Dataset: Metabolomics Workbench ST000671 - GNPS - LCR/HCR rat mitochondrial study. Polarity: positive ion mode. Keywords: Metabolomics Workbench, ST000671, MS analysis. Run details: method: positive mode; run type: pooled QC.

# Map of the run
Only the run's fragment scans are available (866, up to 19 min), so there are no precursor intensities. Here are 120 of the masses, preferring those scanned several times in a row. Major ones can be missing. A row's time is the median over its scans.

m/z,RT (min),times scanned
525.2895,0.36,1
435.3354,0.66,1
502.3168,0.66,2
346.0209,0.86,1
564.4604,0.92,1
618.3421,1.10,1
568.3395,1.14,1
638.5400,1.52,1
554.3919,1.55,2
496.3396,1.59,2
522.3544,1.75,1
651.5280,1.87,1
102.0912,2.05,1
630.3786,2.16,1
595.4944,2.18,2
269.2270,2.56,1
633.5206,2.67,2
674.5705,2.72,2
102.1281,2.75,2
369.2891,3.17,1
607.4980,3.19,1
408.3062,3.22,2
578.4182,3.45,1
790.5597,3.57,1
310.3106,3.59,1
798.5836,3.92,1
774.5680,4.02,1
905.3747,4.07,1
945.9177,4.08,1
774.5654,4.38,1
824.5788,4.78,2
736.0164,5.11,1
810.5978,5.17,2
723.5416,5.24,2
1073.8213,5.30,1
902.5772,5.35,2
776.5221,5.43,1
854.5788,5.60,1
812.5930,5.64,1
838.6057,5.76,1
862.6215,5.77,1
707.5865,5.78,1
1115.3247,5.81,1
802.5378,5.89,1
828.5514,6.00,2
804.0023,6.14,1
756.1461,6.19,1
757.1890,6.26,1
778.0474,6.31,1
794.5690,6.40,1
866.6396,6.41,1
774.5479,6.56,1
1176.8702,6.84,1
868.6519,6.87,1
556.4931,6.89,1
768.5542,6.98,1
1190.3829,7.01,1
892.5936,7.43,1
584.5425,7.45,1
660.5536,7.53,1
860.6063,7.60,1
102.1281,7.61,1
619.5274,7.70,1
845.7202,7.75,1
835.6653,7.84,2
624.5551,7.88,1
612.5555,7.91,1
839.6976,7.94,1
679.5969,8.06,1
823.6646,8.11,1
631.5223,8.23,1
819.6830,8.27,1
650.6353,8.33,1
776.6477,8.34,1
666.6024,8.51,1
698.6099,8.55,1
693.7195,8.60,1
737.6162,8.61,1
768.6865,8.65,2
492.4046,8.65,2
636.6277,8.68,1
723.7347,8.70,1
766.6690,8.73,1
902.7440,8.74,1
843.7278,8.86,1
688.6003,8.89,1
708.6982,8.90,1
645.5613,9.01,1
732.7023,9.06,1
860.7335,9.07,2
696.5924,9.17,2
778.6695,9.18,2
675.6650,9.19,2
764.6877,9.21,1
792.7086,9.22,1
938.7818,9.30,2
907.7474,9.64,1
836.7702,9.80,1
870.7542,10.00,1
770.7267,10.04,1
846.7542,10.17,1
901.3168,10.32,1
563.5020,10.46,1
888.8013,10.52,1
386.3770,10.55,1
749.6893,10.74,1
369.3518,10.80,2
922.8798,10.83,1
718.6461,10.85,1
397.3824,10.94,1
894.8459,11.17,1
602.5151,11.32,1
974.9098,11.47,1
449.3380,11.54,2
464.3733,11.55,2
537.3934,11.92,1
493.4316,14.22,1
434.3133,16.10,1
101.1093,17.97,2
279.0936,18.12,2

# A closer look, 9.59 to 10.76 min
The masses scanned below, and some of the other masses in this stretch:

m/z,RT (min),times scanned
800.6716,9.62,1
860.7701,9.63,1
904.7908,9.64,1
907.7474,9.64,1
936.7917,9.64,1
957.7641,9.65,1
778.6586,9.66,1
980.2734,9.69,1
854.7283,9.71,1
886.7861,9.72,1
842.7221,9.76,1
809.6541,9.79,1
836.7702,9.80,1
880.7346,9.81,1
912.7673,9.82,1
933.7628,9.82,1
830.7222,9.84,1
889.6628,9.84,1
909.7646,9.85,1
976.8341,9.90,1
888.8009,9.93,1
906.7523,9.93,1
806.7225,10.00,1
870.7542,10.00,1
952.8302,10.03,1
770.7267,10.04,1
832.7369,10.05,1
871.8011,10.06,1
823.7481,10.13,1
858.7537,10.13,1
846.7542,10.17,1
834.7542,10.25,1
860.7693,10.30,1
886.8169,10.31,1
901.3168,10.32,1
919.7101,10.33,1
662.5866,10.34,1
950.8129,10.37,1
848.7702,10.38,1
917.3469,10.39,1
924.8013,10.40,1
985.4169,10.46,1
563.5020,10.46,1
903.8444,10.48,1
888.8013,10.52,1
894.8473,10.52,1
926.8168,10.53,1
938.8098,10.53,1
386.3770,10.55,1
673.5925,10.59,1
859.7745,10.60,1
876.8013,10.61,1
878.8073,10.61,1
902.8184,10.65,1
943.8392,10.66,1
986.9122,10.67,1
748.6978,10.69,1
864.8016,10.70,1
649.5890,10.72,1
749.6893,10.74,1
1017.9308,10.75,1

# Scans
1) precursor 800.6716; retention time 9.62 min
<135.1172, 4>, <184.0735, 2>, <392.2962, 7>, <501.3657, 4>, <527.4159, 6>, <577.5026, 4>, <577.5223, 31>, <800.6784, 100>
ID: Ion formula probably C50H90NO6+. This scan alone may not settle the call.
Peak assignments: 800.6784 C50H90NO6+ (precursor); 577.5223 C37H69O4+; 392.2962 C27H38NO+; 135.1172 C10H15+

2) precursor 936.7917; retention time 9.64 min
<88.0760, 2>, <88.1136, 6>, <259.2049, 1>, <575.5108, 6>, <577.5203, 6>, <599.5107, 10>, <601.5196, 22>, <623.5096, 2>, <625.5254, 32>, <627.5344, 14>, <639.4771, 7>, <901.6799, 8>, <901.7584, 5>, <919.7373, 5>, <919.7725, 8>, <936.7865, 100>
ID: Mass differences fit H2O + NH3 to 901.7584. By mass alone: 88.0760 C4H10NO+.

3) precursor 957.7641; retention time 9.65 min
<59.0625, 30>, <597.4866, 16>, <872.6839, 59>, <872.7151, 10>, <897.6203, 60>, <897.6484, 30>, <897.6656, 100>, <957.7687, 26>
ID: Ion formula probably C61H101N2O6+. This ion alone may not settle the call.

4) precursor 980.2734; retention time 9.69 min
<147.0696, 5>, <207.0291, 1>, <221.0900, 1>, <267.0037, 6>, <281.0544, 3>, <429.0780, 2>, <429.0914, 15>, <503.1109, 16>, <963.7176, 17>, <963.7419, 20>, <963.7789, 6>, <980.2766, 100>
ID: Reads as siloxane background ion. This scan alone may not settle the call.

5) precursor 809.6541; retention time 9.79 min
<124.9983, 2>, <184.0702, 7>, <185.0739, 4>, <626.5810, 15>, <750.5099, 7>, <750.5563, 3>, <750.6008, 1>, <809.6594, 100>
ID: Likely formula C47H89N2O6P ([M+H]+, ion C47H90N2O6P+).
Peak assignments: 809.6594 C47H90N2O6P+ (precursor); 124.9983 C4HN2O3+

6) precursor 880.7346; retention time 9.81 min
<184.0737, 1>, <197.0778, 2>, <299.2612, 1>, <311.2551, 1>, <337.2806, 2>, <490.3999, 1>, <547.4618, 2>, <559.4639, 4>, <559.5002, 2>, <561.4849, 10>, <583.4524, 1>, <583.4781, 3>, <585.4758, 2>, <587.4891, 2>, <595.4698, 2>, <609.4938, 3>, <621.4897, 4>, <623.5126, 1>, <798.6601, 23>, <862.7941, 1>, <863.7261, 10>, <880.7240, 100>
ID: Ion formula probably C56H98NO6+.

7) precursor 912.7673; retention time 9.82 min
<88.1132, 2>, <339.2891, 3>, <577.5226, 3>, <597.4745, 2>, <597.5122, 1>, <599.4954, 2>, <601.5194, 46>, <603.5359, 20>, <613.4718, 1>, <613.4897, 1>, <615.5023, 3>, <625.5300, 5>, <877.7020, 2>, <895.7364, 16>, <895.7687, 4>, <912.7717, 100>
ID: Ion formula probably C57H102NO7+.
Peak assignments: 912.7717 C57H102NO7+ (precursor); 615.5023 C39H67O5+; 603.5359 C39H71O4+; 601.5194 C39H69O4+; 597.4745 C35H65O7+; 577.5226 C37H69O4+; 339.2891 C21H39O3+

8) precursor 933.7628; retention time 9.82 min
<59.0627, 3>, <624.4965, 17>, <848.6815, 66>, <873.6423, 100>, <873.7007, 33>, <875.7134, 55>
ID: Ion formula probably C52H106N2O9P+.

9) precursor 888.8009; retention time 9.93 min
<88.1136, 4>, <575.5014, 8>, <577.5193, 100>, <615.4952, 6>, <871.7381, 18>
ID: Ion formula probably C56H106NO6+. This spectrum alone may not be enough to confirm it.
Peak assignments: 577.5193 C37H69O4+

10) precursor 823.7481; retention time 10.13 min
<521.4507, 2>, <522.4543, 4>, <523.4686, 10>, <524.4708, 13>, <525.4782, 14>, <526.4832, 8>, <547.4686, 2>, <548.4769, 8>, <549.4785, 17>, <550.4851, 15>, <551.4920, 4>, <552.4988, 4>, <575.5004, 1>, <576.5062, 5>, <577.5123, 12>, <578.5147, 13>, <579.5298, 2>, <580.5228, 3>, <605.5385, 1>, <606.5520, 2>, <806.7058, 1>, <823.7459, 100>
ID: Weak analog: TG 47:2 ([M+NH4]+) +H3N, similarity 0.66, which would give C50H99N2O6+.

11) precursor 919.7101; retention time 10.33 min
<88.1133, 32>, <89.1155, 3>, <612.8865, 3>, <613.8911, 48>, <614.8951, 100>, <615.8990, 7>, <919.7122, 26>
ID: Ion formula probably C57H100KO6+. This ion alone may not settle the call.

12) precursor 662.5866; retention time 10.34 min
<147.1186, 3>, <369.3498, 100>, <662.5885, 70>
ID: The ion is C45H76NO2+. This scan alone may not settle the call.

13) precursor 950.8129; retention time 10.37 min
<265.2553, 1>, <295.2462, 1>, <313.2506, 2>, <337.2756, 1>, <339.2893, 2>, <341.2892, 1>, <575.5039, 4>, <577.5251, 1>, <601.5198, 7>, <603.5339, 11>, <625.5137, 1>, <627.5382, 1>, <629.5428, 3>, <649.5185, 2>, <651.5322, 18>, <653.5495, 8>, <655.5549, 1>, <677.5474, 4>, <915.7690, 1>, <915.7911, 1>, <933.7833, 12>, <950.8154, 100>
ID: The ion is C61H108NO6+.

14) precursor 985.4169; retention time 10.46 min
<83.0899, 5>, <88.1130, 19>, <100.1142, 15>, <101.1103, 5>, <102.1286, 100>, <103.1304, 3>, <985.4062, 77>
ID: By mass alone: 102.1286 C6H16N+, 88.1130 C5H14N+.

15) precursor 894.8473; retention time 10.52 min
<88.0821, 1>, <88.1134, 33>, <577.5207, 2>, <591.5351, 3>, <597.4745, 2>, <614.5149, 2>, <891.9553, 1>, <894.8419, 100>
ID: Ion formula probably C56H112NO6+.

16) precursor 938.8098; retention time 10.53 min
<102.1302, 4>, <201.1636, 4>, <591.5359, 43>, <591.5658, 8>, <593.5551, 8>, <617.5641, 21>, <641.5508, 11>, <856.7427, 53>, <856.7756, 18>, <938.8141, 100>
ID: Ion formula probably C60H106NO6+. The selected precursor is its M+2 isotope peak.

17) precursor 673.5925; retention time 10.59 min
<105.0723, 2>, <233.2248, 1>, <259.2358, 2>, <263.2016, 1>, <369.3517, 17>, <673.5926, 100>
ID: A weak lead: CE 20:4, C47H76O2, [M+H]+.
Peak assignments: 673.5926 C47H77O2+ (precursor); 369.3517 C27H45+; 263.2016 C17H27O2+

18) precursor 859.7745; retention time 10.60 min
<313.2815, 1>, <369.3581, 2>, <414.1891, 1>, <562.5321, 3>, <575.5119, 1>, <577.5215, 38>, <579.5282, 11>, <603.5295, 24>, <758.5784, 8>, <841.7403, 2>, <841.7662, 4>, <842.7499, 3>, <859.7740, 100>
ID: The ion is C55H103O6+. This ion alone may not settle the call.

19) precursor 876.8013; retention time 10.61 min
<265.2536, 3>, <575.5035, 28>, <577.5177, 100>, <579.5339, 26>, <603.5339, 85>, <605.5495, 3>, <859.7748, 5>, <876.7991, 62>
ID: [M+NH4]+ of TG 52:2, C55H102O6 (rule-based lipid annotation).
Peak assignments: 876.7991 C55H106NO6+ (precursor); 859.7748 C55H103O6+; 603.5339 C39H71O4+; 579.5339 C37H71O4+; 575.5035 C37H67O4+

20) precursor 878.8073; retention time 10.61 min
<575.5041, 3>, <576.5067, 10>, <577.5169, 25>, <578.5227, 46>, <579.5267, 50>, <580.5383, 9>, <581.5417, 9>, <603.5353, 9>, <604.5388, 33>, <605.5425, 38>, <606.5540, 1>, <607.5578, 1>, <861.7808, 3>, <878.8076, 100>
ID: The ion is C55H106NO6+. The selected precursor is its M+2 isotope peak.

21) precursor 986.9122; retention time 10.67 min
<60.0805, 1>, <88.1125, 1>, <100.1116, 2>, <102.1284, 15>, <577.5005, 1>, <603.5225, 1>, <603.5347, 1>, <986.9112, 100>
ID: Ion formula probably C63H120NO6+. This scan alone may not settle the call.
Peak assignments: 986.9112 C63H120NO6+ (precursor); 603.5347 C39H71O4+

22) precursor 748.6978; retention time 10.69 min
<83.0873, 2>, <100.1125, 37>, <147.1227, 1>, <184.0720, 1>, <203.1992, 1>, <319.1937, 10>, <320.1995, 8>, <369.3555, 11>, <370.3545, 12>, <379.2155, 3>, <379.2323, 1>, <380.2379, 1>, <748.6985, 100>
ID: Ion formula probably C51H90NO2+.

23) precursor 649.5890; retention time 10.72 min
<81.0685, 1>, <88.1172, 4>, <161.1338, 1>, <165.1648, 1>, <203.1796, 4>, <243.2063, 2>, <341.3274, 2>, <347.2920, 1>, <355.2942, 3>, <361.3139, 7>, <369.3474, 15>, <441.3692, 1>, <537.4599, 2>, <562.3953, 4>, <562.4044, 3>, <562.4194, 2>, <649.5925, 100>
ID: Ion formula probably C45H77O2+. This scan alone may not settle the call.

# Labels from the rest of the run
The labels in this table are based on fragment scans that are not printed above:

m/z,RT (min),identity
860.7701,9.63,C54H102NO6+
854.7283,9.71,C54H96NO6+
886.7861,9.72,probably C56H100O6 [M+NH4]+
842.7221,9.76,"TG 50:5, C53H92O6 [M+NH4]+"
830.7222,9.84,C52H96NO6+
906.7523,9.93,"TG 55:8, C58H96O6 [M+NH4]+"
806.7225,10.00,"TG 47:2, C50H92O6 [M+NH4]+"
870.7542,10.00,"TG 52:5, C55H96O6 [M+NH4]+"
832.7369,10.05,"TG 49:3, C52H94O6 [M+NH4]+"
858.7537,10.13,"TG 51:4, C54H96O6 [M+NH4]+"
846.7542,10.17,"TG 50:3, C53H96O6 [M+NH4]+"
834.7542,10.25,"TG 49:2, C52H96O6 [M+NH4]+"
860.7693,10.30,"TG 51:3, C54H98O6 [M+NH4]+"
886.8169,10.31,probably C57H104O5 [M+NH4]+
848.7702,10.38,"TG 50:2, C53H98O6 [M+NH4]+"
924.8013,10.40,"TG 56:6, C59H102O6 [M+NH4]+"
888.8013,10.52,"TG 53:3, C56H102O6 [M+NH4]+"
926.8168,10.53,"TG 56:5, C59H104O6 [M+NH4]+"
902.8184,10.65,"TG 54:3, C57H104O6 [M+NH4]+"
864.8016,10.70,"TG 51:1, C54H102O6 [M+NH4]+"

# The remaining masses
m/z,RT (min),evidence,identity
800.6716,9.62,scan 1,tentatively C50H90NO6+
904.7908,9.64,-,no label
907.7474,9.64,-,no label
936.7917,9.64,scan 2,no label
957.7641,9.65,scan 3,tentatively C61H101N2O6+
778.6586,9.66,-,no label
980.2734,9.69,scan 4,probably a siloxane background ion
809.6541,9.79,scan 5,probably C47H89N2O6P [M+H]+
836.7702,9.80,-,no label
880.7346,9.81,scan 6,tentatively C56H98NO6+
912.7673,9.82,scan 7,tentatively C57H102NO7+
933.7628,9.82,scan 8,tentatively C52H106N2O9P+
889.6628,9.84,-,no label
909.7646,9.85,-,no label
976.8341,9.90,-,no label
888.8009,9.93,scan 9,tentatively C56H106NO6+
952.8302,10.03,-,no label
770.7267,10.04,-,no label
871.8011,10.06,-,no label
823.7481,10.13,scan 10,no label
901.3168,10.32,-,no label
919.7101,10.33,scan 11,tentatively C57H100KO6+
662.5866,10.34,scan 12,probably C45H76NO2+
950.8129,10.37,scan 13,probably C61H108NO6+
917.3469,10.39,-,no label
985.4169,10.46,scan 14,no label
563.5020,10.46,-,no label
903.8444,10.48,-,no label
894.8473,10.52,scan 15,tentatively C56H112NO6+
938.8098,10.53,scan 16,perhaps an isotope peak of C60H106NO6+
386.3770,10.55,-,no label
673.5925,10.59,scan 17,"tentatively CE 20:4, C47H76O2 [M+H]+"
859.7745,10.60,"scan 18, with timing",probably [M+H]+ of the molecule that gives 876.8013 (TG 52:2)
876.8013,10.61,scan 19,"TG 52:2, C55H102O6 [M+NH4]+"
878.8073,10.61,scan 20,perhaps an isotope peak of C55H106NO6+
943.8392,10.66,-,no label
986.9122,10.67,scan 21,tentatively C63H120NO6+
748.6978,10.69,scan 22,tentatively C51H90NO2+
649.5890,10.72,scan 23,tentatively C45H77O2+
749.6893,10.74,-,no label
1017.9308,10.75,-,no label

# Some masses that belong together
- At 10.61 min, 2 masses probably come from one molecule, TG 52:2 (C55H102O6): 876.8013 [M+NH4]+ and 859.7745 [M+H]+.